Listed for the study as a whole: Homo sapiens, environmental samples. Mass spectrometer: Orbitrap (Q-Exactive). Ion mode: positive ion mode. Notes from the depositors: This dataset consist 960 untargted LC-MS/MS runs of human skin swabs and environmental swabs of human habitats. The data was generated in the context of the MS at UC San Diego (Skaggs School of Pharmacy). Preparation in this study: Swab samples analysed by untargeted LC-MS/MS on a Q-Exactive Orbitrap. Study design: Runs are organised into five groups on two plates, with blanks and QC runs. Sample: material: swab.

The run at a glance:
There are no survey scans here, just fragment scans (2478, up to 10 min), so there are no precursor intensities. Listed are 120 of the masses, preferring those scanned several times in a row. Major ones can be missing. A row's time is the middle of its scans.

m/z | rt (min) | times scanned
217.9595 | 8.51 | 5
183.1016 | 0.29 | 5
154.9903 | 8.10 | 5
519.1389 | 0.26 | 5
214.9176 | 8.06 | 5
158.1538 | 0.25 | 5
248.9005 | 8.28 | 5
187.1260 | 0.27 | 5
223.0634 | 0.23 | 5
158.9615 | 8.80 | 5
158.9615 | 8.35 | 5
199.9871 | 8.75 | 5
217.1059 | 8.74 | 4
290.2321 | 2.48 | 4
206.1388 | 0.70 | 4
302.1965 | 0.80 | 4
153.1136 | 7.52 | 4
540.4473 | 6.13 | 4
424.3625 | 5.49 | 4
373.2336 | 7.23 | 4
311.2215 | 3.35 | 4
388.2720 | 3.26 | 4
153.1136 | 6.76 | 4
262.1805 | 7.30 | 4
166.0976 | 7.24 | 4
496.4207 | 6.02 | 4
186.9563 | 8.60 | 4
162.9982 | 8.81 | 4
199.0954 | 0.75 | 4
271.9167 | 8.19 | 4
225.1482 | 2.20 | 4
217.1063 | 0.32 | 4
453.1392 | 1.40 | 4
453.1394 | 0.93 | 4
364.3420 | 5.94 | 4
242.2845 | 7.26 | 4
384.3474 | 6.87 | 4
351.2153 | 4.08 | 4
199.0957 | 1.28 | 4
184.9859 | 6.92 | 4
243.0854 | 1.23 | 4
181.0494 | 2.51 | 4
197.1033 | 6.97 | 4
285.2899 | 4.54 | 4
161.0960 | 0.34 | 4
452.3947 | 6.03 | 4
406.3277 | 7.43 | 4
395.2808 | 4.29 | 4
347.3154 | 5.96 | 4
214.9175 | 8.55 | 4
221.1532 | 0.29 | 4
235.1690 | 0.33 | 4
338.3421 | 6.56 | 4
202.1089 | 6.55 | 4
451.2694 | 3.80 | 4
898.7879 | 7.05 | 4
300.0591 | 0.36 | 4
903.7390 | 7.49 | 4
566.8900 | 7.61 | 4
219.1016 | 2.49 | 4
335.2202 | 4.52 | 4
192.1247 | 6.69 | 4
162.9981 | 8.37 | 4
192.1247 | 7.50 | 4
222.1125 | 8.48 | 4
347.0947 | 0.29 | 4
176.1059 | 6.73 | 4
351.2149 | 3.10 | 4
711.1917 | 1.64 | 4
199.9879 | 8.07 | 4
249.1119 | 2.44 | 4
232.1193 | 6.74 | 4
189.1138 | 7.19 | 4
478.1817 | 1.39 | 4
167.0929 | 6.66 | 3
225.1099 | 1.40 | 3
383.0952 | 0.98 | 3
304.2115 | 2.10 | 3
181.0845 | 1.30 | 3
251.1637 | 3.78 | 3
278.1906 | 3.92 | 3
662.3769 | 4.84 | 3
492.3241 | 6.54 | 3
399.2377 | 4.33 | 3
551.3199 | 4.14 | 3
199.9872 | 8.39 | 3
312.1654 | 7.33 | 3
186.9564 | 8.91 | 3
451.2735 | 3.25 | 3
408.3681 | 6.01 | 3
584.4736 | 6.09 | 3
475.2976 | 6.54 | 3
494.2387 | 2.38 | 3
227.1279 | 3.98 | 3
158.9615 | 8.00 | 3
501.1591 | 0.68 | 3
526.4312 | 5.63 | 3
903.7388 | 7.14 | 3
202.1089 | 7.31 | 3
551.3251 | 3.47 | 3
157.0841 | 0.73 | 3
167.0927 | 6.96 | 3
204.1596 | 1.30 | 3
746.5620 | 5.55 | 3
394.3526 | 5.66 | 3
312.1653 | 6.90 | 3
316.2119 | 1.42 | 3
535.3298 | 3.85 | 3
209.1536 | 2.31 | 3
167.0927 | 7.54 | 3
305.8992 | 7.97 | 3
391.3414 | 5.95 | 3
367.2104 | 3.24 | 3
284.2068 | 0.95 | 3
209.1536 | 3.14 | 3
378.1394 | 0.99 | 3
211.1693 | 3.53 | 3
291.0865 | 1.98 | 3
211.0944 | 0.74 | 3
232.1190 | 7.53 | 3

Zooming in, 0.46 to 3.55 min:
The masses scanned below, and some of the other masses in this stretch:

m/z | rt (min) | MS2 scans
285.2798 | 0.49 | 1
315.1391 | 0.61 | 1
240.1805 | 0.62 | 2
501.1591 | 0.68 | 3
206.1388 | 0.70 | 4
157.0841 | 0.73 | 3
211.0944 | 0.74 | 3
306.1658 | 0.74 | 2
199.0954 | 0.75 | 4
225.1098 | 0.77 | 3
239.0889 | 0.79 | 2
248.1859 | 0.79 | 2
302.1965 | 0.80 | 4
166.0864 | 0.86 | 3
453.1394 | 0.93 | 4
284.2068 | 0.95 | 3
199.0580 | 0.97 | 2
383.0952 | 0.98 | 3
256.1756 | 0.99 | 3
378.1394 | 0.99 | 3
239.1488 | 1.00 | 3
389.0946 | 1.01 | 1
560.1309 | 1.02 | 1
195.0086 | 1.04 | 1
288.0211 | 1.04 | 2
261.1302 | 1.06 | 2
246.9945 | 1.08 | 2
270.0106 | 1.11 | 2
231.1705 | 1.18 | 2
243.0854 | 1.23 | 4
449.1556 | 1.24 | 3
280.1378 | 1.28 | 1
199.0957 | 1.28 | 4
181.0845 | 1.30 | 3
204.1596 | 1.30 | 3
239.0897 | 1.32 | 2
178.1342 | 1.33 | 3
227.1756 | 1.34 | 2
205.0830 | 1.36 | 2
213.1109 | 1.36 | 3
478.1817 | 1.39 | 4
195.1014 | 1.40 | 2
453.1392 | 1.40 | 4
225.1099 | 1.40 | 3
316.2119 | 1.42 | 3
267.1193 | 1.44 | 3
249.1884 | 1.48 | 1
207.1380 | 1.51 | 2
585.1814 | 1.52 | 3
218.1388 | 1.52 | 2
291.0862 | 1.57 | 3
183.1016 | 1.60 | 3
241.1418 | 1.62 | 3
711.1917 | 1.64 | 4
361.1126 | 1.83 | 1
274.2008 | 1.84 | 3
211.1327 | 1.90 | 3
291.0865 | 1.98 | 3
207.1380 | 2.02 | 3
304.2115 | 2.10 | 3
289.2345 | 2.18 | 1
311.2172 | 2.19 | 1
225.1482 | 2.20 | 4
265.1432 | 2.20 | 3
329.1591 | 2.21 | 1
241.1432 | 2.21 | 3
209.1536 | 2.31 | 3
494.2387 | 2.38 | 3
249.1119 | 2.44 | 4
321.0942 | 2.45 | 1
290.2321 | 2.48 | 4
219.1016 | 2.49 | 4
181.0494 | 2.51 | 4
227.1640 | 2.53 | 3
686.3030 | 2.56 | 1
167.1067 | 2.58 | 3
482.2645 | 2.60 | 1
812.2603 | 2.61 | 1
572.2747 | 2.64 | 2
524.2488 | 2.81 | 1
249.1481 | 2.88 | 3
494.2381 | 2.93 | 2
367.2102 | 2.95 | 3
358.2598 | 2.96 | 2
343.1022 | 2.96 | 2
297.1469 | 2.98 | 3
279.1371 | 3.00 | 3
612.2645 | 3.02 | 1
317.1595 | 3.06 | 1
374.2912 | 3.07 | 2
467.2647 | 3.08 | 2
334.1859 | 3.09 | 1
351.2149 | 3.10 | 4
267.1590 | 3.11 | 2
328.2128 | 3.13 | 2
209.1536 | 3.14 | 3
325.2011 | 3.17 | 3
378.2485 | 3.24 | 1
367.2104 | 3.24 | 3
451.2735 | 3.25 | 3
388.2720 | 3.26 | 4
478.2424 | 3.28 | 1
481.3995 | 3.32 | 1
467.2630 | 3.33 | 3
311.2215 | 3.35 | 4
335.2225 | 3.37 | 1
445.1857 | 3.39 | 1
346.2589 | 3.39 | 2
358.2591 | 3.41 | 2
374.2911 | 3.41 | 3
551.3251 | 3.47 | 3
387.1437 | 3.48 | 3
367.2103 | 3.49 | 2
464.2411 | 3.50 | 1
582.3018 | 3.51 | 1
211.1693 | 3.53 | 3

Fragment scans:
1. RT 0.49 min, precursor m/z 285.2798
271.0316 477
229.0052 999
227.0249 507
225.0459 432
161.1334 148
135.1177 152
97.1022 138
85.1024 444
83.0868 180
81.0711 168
Best ion formula, uncertain: C18H37O2+. Much of the strong signal is not assigned to this ion.

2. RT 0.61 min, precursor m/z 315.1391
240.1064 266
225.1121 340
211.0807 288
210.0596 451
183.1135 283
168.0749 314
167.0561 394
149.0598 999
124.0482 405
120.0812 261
Precursor loses C2H5NO2 to 240.1064. Fragments with one fitting formula: 167.0561 C6H7N4O2+, 120.0812 C8H10N+. Often a marker: 120.0812 (phenylalanine immonium); isomers are possible.

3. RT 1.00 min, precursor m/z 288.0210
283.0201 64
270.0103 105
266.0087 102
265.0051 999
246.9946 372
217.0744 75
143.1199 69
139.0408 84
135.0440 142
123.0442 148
Precursor loses H2O to 270.0103.

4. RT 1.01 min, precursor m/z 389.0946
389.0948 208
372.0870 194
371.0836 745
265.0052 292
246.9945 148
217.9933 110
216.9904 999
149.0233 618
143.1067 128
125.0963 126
Precursor loses H2O to 371.0836. Fragments with one fitting formula: 143.1067 C8H15O2+.

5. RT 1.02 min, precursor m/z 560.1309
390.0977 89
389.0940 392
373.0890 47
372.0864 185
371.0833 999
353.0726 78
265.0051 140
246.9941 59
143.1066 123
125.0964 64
Fragments with one fitting formula: 143.1066 C8H15O2+.

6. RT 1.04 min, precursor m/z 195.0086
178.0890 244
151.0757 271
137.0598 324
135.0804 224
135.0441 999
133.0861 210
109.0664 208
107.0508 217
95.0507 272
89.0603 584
No confident match or formula.

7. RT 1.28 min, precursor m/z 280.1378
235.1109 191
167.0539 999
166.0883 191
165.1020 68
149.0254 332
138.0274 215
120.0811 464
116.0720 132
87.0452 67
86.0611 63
Fragments with one fitting formula: 120.0811 C8H10N+. Often a marker: 120.0811 (phenylalanine immonium); isomers are possible.

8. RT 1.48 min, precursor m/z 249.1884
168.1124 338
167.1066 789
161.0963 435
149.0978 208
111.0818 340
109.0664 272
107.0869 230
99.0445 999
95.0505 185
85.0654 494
Not annotated.

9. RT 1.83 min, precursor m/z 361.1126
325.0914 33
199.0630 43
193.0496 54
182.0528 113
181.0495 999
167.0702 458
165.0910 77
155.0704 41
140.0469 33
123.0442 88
Ion C15H21O10+, likely [M+H]+ of C15H20O10; structure open. Confidence 0.99.
Structure candidates for C15H20O10 [M+H]+, most likely first: COc1cc(C(=O)OCC2OC(O)C(O)C(O)C2O)cc(OC)c1O 0.32 | COc1cc(C(=O)C2(O)OC(CO)C(O)C(O)C2O)cc(OC)c1O 0.05 | COc1cc(C(=O)OCC(O)C(O)C(O)C(O)C=O)cc(OC)c1O (in silico) 0.03 | not listed 0.60
Peak assignments: 123.0442 C7H7O2+ | 155.0704 C8H11O3+ | 165.0910 C10H13O2+ | 167.0702 C9H11O3+ | 181.0495 C9H9O4+ | 193.0496 C10H9O4+

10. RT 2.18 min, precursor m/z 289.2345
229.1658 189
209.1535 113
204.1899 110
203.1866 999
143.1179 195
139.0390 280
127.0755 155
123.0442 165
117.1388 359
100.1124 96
Best ion formula, uncertain: C12H29N6O2+. Confidence 0.58.
Structure candidates for C12H28N6O2 [M+H]+, most likely first: CN(C)NC(=O)NCCCCCCNC(=O)NN(C)C 0.38 | CC(C)(C)C(CNC(=O)C(N)CN)NC(=O)C(N)CN 0.08 | NCCNC(=O)NCCCCCCNC(=O)NCCN 0.07 | not listed 0.47
Peak assignments: 100.1124 C6H14N+ | 117.1388 C6H17N2+ | 123.0442 C7H7O2+ | 127.0755 C7H11O2+ | 143.1179 C7H15N2O+ | 203.1866 C9H23N4O+ (loss of C3H6N2O) | 229.1658 C10H21N4O2+ (loss of C2H8N2)

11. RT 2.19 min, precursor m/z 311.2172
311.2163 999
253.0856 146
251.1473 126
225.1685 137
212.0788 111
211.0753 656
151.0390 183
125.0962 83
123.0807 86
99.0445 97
Fragments with one fitting formula: 99.0445 C5H7O2+.

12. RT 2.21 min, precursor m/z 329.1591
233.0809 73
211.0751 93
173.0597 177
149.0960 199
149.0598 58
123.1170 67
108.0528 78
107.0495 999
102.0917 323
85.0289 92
Ion C16H25O7+, likely [M+H]+ of C16H24O7; structure open. Confidence 0.93.
Structure candidates for C16H24O7 [M+H]+, most likely first: Rhododendrin, CC(CCc1ccc(O)cc1)OC1OC(CO)C(O)C(O)C1O 0.38 | CC(O)CCc1ccc(OC2OC(CO)C(O)C(O)C2O)cc1 0.06 | not listed 0.56
Peak assignments: 85.0289 C4H5O2+ | 107.0495 C7H7O+ | 123.1170 C9H15+ | 149.0598 C9H9O2+ | 149.0960 C10H13O+ | 173.0597 C11H9O2+ | 211.0751 C14H11O2+ | 233.0809 C13H13O4+

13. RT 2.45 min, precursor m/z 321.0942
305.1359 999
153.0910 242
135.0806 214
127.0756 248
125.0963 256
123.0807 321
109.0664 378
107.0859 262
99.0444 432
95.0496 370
Fragments with one fitting formula: 127.0756 C7H11O2+, 107.0859 C8H11+, 99.0444 C5H7O2+, 95.0496 C6H7O+.

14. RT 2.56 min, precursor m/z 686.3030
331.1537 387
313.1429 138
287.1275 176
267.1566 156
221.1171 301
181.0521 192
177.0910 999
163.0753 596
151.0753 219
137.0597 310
Ion C32H48NO15+, likely [M+NH4]+ of C32H44O15; structure open. Confidence 0.96. Class: 2-arylbenzofuran flavonoids.
Structure candidates for C32H44O15 [M+NH4]+, most likely first: COc1cc(C2Oc3c(OC)cc(CCCO)cc3C2COC2OC(COC3OC(C)C(O)C(O)C3O)C(O)C(O)C2O)ccc1O 0.18 | COc1cc(C2Oc3c(OC)cc(CCCOC4OC(CO)C(O)C(O)C4O)cc3C2COC2OC(C)C(O)C(O)C2O)ccc1O 0.14 | COc1cc(C2Oc3c(OC)cc(CCCO)cc3C2COC2OC(CO)C(O)C(O)C2O)ccc1OC1OC(C)C(O)C(O)C1O (in silico) 0.06 | not listed 0.62
Peak assignments: 137.0597 C8H9O2+ | 151.0753 C9H11O2+ | 163.0753 C10H11O2+ | 177.0910 C11H13O2+ | 181.0521 C12H7NO+• | 221.1171 C13H17O3+ | 287.1275 C17H19O4+ | 313.1429 C19H21O4+ | 331.1537 C19H23O5+

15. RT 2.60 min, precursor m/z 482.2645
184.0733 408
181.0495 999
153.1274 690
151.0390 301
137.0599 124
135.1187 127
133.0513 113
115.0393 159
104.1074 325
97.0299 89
Candidate ion formulas, none certain: C27H36N3O5+, score 0.42. Fragments with one fitting formula: 153.1274 C10H17O+, 137.0599 C8H9O2+, 133.0513 C6H5N4+, 115.0393 C5H7O3+, 104.1074 C5H14NO+. Often a marker: 104.1074 (choline); isomers are possible.

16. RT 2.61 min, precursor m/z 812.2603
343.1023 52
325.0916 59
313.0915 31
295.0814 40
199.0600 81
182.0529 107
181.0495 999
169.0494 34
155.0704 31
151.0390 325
Ion C36H46NO20+, likely [M+NH4]+ of C36H42O20; structure open. Confidence 0.99. Class: Tannins.
Structure candidates for C36H42O20 [M+NH4]+, most likely first: COc1cc(OC2OC(COC(=O)c3ccc(OC4OC(COC(=O)c5cc(OC)c(O)c(OC)c5)C(O)C(O)C4O)c(OC)c3)C(O)C(O)C2O)ccc1O 0.16 | COc1cc(O)ccc1OC1OC(COC(=O)c2ccc(OC3OC(COC(=O)c4cc(OC)c(O)c(OC)c4)C(O)C(O)C3O)c(OC)c2)C(O)C(O)C1O 0.06 | COc1cc(C(=O)OCC2OC(Oc3ccc(OC4OC(COC(=O)c5cc(OC)c(O)c(OC)c5)C(O)C(O)C4O)cc3OC)C(O)C(O)C2O)ccc1O 0.05 | not listed 0.73
Peak assignments: 151.0390 C8H7O3+ | 181.0495 C9H9O4+ | 199.0600 C9H11O5+ | 325.0916 C15H17O8+ | 343.1023 C15H19O9+

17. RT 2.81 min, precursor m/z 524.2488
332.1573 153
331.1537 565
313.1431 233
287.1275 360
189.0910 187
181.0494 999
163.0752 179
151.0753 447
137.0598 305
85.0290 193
Tentatively COc1ccc(C2Oc3c(OC)cc(CCCO)cc3C2COC2OC(C)C(O)C(O)C2O)cc1O or a related isomer (C26H34O10, [M+NH4]+). Confidence 0.52.
Peak assignments: 85.0290 C4H5O2+ | 137.0598 C8H9O2+ | 151.0753 C9H11O2+ | 163.0752 C10H11O2+ | 181.0494 C9H9O4+ | 189.0910 C12H13O2+ | 287.1275 C17H19O4+ | 313.1431 C19H21O4+ | 331.1537 C19H23O5+

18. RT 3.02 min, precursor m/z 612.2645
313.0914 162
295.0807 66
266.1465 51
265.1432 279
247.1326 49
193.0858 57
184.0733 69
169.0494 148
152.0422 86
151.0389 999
Ion C29H42NO13+, likely [M+NH4]+ of C29H38O13; structure open. Confidence 0.98.
Structure candidates for C29H38O13 [M+NH4]+, most likely first: COc1cc(C(=O)OCC2OC(OC3CC4(C)COC(C)(C3)C4(O)C=CC(C)=CC(=O)O)C(O)C(O)C2O)ccc1O 0.44 | not listed 0.56
Peak assignments: 151.0389 C8H7O3+ | 169.0494 C8H9O4+ | 193.0858 C11H13O3+ | 247.1326 C15H19O3+ | 265.1432 C15H21O4+ | 295.0807 C14H15O7+ | 313.0914 C14H17O8+

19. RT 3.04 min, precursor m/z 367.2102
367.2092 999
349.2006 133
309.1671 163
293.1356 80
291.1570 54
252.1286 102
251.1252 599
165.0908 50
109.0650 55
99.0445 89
Likely magnesium adduct ion: MgC16H36O5Cl+. Confidence 0.67.

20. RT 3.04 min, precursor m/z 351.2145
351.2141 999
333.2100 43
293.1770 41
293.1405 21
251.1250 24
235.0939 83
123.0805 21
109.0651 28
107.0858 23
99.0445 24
Best ion formula, uncertain: C18H32NaO5+. Confidence 0.61.
Peak assignments: 99.0445 C5H7O2+ | 107.0858 C8H11+ | 109.0651 C7H9O+ | 235.0939 C11H16NaO4+ | 251.1250 C12H20NaO4+ | 351.2141 C18H32NaO5+ (precursor)

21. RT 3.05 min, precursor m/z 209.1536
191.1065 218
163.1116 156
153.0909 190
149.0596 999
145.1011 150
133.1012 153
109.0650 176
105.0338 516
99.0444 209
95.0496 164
Ion C13H21O2+, likely [M+H]+ of C13H20O2; structure open. Confidence 0.91.
Peak assignments: 95.0496 C6H7O+ | 99.0444 C5H7O2+ | 105.0338 C7H5O+ | 109.0650 C7H9O+ | 133.1012 C10H13+ (loss of C3H8O2) | 145.1011 C11H13+ | 153.0909 C9H13O2+ (loss of C4H8) | 163.1116 C11H15O+ (loss of C2H6O)

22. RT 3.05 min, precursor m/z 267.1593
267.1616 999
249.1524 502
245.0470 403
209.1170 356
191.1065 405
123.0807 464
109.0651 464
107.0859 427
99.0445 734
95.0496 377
Fragments with one fitting formula: 109.0651 C7H9O+, 107.0859 C8H11+, 99.0445 C5H7O2+, 95.0496 C6H7O+.

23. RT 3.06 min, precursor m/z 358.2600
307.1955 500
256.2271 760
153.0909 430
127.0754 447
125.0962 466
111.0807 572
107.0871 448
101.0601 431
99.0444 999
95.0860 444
Best ion formula, uncertain: C19H36NO5+. A better scan would help confirm this. Confidence 0.75.
Peak assignments: 95.0860 C7H11+ | 99.0444 C5H7O2+ | 101.0601 C5H9O2+ | 111.0807 C7H11O+ | 127.0754 C7H11O2+ | 153.0909 C9H13O2+ | 256.2271 C15H30NO2+

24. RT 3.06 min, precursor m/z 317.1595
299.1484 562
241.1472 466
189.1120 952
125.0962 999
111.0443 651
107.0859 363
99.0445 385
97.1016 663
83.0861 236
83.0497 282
Ion C15H25O7+, likely [M+H]+ of C15H24O7; structure open. Confidence 0.75.
Peak assignments: 83.0497 C5H7O+ | 83.0861 C6H11+ | 97.1016 C7H13+ | 99.0445 C5H7O2+ | 107.0859 C8H11+ | 111.0443 C6H7O2+ | 189.1120 C9H17O4+ | 299.1484 C15H23O6+ (loss of H2O)

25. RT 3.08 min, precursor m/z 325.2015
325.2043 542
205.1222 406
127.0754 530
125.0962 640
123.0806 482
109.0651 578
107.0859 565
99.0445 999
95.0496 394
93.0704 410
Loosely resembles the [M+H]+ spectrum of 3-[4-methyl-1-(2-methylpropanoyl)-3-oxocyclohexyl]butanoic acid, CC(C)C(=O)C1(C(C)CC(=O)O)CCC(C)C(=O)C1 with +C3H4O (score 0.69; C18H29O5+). Candidate ion formulas, none certain: C18H29O5+, score 0.62. Under C18H29O5+: assigned product ions: 205.1222 C13H17O2+, 127.0754 C7H11O2+, 109.0651 C7H9O+, 107.0859 C8H11+, 99.0445 C5H7O2+, 95.0496 C6H7O+, 93.0704 C7H9+.

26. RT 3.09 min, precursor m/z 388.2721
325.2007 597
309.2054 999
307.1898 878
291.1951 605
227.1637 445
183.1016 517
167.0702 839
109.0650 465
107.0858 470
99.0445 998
Fragments with one fitting formula: 109.0650 C7H9O+, 107.0858 C8H11+, 99.0445 C5H7O2+.

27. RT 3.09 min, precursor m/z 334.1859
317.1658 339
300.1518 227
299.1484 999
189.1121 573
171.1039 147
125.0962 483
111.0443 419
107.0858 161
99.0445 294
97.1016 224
Elutes with scan 24, and the two masses fit one molecule, C15H24O7, as [M+H]+ there and [M+NH4]+ here. So this ion is probably C15H28NO7+.
Structure candidates for C15H24O7 [M+NH4]+, most likely first: O=C(O)CCCCCCCC(=O)OC1COC2C(O)COC12 (in silico) 0.13 | not listed 0.87
Peak assignments: 97.1016 C7H13+ | 99.0445 C5H7O2+ | 107.0858 C8H11+ | 111.0443 C6H7O2+ | 171.1039 C12H13N+• | 189.1121 C9H17O4+ | 299.1484 C15H23O6+ (loss of H2O + NH3)

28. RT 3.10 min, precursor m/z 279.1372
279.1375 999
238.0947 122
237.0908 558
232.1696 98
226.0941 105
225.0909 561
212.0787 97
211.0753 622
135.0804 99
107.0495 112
Tentatively Oc1ccc2cc1Oc1ccc(cc1)CCC=CC=CC2 or a related isomer (C19H18O2, [M+H]+). Confidence 0.51.
Structure candidates for C19H18O2 [M+H]+, most likely first: Oc1ccc2cc1Oc1ccc(cc1)CCC=CC=CC2 0.41 | Oc1ccc2cc1-c1cc(ccc1O)CCC=CC=CC2 0.03 | not listed 0.56
Peak assignments: 107.0495 C7H7O+ | 211.0753 C14H11O2+ (loss of C5H8) | 225.0909 C15H13O2+ (loss of C4H6) | 237.0908 C16H13O2+ (loss of C3H6) | 279.1375 C19H19O2+ (precursor)

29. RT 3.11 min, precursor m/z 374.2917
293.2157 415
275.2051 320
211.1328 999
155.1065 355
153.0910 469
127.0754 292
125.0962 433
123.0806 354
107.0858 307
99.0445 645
Fragments with one fitting formula: 155.1065 C9H15O2+, 127.0754 C7H11O2+, 107.0858 C8H11+, 99.0445 C5H7O2+.

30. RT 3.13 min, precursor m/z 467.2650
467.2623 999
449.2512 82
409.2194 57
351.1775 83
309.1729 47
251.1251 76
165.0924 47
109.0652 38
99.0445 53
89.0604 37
Fragments with one fitting formula: 109.0652 C7H9O+, 99.0445 C5H7O2+.

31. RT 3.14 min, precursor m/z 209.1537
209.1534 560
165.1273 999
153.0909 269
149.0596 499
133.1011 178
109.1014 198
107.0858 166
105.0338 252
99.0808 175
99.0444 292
Ion C13H21O2+, likely [M+H]+ of C13H20O2; structure open. Confidence 0.87.
Peak assignments: 99.0444 C5H7O2+ | 99.0808 C6H11O+ | 105.0338 C7H5O+ | 107.0858 C8H11+ | 109.1014 C8H13+ | 133.1011 C10H13+ (loss of C3H8O2) | 153.0909 C9H13O2+ (loss of C4H8) | 165.1273 C11H17O+ (loss of C2H4O) | 209.1534 C13H21O2+ (precursor)

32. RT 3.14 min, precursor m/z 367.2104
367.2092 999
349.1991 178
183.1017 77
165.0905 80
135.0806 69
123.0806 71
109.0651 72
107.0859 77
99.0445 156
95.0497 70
Precursor loses H2O to 349.1991. Fragments with one fitting formula: 109.0651 C7H9O+, 107.0859 C8H11+, 99.0445 C5H7O2+, 95.0497 C6H7O+.

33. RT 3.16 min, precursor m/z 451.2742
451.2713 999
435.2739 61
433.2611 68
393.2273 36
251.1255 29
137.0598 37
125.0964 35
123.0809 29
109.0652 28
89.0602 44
Fragments with one fitting formula: 109.0652 C7H9O+, 89.0602 C4H9O2+. Often a marker: 89.0602 (polyethylene glycol unit); isomers are possible.

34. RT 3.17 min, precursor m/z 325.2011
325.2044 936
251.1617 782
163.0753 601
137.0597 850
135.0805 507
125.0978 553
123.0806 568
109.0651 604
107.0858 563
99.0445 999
Fragments with one fitting formula: 109.0651 C7H9O+, 107.0858 C8H11+, 99.0445 C5H7O2+.

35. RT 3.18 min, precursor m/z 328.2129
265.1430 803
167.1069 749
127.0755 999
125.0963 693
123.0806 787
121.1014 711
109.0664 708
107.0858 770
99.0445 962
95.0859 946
Best ion formula, uncertain: C17H30NO5+. This ion alone may not settle the call. Confidence 0.72.
Peak assignments: 95.0859 C7H11+ | 99.0445 C5H7O2+ | 107.0858 C8H11+ | 121.1014 C9H13+ | 127.0755 C7H11O2+ | 167.1069 C10H15O2+ | 265.1430 C15H21O4+

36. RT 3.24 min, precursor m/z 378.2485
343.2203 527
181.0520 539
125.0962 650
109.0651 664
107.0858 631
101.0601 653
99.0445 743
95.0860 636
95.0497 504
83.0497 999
Ion C18H36NO7+, likely [M+NH4]+ of C18H32O7; structure open. Confidence 0.92.
Peak assignments: 83.0497 C5H7O+ | 95.0497 C6H7O+ | 95.0860 C7H11+ | 99.0445 C5H7O2+ | 101.0601 C5H9O2+ | 107.0858 C8H11+ | 109.0651 C7H9O+

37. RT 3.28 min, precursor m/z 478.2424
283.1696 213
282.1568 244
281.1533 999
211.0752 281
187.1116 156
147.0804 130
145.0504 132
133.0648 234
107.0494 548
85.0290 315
Tentatively Aceroside I, OCC1OC(Oc2ccc3cc2Oc2ccc(cc2)CCC(O)CCCC3)C(O)C(O)C1O or a related isomer (C25H32O8, [M+NH4]+). Confidence 0.51.
Structure candidates for C25H32O8 [M+NH4]+, most likely first: Aceroside I, OCC1OC(Oc2ccc3cc2Oc2ccc(cc2)CCC(O)CCCC3)C(O)C(O)C1O 0.20 | Aceroside B1, OCC1OC(Oc2ccc3cc2Oc2ccc(cc2)CCCCC(O)CC3)C(O)C(O)C1O 0.10 | OCC1OC(Oc2cc3ccc2Oc2ccc(cc2)CCC(O)CCCC3)C(O)C(O)C1O 0.03 | not listed 0.67
Peak assignments: 85.0290 C4H5O2+ | 107.0494 C7H7O+ | 133.0648 C9H9O+ | 145.0504 C6H9O4+ | 147.0804 C10H11O+ | 187.1116 C13H15O+ | 211.0752 C14H11O2+ | 281.1533 C19H21O2+ | 283.1696 C19H23O2+

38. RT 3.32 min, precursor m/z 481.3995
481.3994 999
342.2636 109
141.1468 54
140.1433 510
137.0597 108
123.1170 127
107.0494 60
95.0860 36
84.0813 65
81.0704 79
Ion C28H53N2O4+, likely [M+H]+ of C28H52N2O4; structure open. Confidence 0.96. Class: Fatty Acyls.
Structure candidates for C28H52N2O4 [M+H]+, most likely first: Bis(2,2,6,6-tetramethyl-4-piperidyl)sebacate, CC1(C)CC(OC(=O)CCCCCCCCC(=O)OC2CC(C)(C)NC(C)(C)C2)CC(C)(C)N1 0.16 | CC1(C)CC(OC(=O)C(CCCCCCCC(=O)O)C2CC(C)(C)NC(C)(C)C2)CC(C)(C)N1 0.04 | bis(2,2,4,6-tetramethylpiperidin-4-yl) decanedioate, CC1CC(C)(OC(=O)CCCCCCCCC(=O)OC2(C)CC(C)NC(C)(C)C2)CC(C)(C)N1 0.03 | bis(2,2,6,6-tetramethylpiperidin-3-yl) decanedioate, CC1(C)CCC(OC(=O)CCCCCCCCC(=O)OC2CCC(C)(C)NC2(C)C)C(C)(C)N1 0.03 | not listed 0.74
Peak assignments: 81.0704 C6H9+ | 84.0813 C5H10N+ | 95.0860 C7H11+ | 107.0494 C7H7O+ | 123.1170 C9H15+ | 137.0597 C8H9O2+ | 140.1433 C9H18N+ | 342.2636 C19H36NO4+ | 481.3994 C28H53N2O4+ (precursor)

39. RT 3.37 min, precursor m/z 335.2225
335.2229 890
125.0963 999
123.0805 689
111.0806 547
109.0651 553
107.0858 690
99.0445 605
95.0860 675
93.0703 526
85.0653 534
Ion formula C20H31O4+; adduct and structure open. Confidence 1.00.
Peak assignments: 85.0653 C5H9O+ | 93.0703 C7H9+ | 95.0860 C7H11+ | 99.0445 C5H7O2+ | 107.0858 C8H11+ | 109.0651 C7H9O+ | 111.0806 C7H11O+ | 335.2229 C20H31O4+ (precursor)

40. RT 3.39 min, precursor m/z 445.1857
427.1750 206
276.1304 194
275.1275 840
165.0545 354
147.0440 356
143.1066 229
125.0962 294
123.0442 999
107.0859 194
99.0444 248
Precursor ion composition C24H29O8+; no structure assigned.
Peak assignments: 99.0444 C5H7O2+ | 107.0859 C8H11+ | 123.0442 C7H7O2+ | 143.1066 C8H15O2+ | 147.0440 C9H7O2+ | 165.0545 C9H9O3+ | 275.1275 C16H19O4+ | 427.1750 C24H27O7+ (loss of H2O)

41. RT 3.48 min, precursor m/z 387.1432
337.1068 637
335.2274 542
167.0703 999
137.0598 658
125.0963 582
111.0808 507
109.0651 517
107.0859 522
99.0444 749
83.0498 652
Best ion formula, uncertain: C21H23O7+. Confidence 0.59.
Peak assignments: 83.0498 C5H7O+ | 99.0444 C5H7O2+ | 107.0859 C8H11+ | 109.0651 C7H9O+ | 111.0808 C7H11O+ | 137.0598 C8H9O2+ | 167.0703 C9H11O3+ | 337.1068 C20H17O5+

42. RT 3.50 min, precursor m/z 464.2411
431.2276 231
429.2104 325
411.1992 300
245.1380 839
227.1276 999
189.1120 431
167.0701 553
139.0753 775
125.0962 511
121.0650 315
Candidate ion formulas, none certain: C21H39NO8P+, score 0.60. If right, neutral C21H38NO8P, [M+H]+. Under C21H39NO8P+: peaks explained: 245.1380 C12H21O5+, 227.1276 C12H19O4+, 189.1120 C9H17O4+, 167.0701 C9H11O3+, 139.0753 C8H11O2+, 121.0650 C8H9O+.

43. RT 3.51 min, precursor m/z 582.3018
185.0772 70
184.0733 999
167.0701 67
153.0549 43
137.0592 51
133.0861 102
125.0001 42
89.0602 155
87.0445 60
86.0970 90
Fragments with one fitting formula: 133.0861 C6H13O3+, 89.0602 C4H9O2+, 87.0445 C4H7O2+, 86.0970 C5H12N+. Often a marker: 89.0602 (polyethylene glycol unit); isomers are possible.

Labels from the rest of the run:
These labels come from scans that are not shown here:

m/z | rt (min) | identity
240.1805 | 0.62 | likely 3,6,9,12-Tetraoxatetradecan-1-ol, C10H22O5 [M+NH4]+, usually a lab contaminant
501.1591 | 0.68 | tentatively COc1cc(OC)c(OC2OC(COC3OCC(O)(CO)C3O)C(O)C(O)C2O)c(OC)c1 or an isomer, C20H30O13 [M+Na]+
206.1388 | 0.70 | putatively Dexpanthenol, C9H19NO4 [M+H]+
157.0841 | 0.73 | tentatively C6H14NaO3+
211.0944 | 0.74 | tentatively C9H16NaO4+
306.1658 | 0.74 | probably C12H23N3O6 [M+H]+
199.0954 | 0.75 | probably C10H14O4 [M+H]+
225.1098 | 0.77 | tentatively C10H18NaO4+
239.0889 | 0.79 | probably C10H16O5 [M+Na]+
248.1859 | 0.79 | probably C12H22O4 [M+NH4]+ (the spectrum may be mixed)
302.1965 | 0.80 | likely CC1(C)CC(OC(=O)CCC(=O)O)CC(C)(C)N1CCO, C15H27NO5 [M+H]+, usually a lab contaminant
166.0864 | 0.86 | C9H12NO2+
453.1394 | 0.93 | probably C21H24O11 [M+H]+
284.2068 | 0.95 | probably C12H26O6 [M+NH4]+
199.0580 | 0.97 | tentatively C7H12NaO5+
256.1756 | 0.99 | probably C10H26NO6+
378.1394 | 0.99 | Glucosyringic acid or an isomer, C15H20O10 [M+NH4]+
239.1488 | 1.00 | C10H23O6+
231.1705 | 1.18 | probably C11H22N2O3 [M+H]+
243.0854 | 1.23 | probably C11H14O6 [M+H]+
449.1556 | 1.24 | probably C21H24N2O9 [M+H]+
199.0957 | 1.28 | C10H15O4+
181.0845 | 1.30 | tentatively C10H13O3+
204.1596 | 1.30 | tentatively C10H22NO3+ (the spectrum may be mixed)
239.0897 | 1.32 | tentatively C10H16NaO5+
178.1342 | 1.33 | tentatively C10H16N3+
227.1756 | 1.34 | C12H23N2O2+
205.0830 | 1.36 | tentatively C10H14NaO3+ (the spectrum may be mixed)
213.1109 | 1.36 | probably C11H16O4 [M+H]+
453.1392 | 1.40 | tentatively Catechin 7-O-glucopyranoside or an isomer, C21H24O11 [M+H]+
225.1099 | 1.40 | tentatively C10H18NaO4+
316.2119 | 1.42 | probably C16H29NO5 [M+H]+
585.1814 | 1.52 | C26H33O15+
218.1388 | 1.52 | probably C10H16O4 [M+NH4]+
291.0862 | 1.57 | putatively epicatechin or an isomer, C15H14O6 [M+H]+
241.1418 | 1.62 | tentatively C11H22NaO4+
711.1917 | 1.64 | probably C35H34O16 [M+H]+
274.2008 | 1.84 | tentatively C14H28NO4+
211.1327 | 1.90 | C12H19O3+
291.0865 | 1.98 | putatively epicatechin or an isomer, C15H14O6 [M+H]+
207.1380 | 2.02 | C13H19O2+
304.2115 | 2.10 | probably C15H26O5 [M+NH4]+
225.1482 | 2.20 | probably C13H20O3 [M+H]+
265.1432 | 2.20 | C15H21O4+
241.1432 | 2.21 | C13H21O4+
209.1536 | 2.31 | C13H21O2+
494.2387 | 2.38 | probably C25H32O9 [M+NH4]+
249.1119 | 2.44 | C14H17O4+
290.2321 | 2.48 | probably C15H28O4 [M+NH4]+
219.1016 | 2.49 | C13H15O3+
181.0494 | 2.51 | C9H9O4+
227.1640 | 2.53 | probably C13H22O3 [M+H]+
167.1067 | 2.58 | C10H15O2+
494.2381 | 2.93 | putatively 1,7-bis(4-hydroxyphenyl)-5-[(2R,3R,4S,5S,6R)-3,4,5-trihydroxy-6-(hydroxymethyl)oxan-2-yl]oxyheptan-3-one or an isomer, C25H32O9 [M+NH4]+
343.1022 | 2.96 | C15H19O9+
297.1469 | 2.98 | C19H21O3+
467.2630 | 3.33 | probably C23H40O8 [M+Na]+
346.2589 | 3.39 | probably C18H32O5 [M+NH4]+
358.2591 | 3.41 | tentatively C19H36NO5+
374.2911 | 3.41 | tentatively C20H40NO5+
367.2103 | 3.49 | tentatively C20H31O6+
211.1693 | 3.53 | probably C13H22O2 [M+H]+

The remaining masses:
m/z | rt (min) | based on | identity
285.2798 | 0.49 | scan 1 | tentatively C18H37O2+ (the spectrum may be mixed)
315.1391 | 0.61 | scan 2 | no label
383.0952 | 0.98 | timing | probably [M+Na]+ of the molecule that gives 378.1394 (Glucosyringic acid or an isomer)
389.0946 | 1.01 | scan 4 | no label
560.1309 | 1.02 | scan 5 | no label
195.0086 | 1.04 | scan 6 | no label
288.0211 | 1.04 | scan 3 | no label
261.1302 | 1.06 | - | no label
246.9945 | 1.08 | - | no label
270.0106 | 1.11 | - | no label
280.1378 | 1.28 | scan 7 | no label
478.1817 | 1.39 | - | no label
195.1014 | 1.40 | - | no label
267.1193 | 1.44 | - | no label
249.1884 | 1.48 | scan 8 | no label
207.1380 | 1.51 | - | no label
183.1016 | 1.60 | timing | probably [M+H-H2O]+ of the molecule that gives 218.1388 (C10H16O4)
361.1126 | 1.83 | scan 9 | probably C15H20O10 [M+H]+
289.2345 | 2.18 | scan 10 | tentatively C12H29N6O2+
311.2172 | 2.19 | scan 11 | no label
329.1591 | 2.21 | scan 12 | probably C16H24O7 [M+H]+
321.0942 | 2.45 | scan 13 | no label
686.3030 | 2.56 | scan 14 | probably C32H44O15 [M+NH4]+
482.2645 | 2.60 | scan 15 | no label
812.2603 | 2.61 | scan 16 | probably C36H42O20 [M+NH4]+
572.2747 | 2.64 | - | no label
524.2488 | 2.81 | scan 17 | tentatively COc1ccc(C2Oc3c(OC)cc(CCCO)cc3C2COC2OC(C)C(O)C(O)C2O)cc1O or an isomer, C26H34O10 [M+NH4]+
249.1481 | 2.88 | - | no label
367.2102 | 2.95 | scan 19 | probably a magnesium adduct ion
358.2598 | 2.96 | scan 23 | tentatively C19H36NO5+
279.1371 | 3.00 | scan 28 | tentatively Oc1ccc2cc1Oc1ccc(cc1)CCC=CC=CC2 or an isomer, C19H18O2 [M+H]+
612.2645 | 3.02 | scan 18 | probably C29H38O13 [M+NH4]+
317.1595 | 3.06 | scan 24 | probably C15H24O7 [M+H]+
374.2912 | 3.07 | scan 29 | no label
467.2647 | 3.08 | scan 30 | no label
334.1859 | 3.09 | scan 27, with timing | probably [M+NH4]+ of the molecule that gives 317.1595 (C15H24O7)
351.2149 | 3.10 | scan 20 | tentatively C18H32NaO5+
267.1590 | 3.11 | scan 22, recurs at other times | no label (perhaps background, or a peak's tail)
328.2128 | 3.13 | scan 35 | tentatively C17H30NO5+
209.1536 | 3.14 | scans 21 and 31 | probably C13H20O2 [M+H]+
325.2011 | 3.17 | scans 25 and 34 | no label
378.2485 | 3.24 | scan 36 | probably C18H32O7 [M+NH4]+
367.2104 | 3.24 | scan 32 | no label
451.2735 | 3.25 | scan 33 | no label
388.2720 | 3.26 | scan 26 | no label
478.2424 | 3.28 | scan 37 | tentatively Aceroside I or an isomer, C25H32O8 [M+NH4]+
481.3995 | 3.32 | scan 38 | probably C28H52N2O4 [M+H]+
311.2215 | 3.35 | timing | probably [M+H-H2O]+ of the molecule that gives 346.2589 (C18H32O5)
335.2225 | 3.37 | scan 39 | C20H31O4+
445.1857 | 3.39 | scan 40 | C24H29O8+
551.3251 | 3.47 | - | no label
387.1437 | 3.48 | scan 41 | tentatively C21H23O7+
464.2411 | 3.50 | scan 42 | no label
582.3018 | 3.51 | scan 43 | no label

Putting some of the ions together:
- At 0.99 min, 2 masses probably come from one molecule, Glucosyringic acid or an isomer (C15H20O10): 378.1394 [M+NH4]+ and 383.0952 [M+Na]+.
- At 1.52 min, 2 masses probably come from one molecule, C10H16O4: 218.1388 [M+NH4]+ and 183.1016 [M+H-H2O]+.
- At 3.06 min, 2 masses probably come from one molecule, C15H24O7: 317.1595 [M+H]+ and 334.1859 [M+NH4]+.
- At 3.39 min, 2 masses probably come from one molecule, C18H32O5: 346.2589 [M+NH4]+ and 311.2215 [M+H-H2O]+.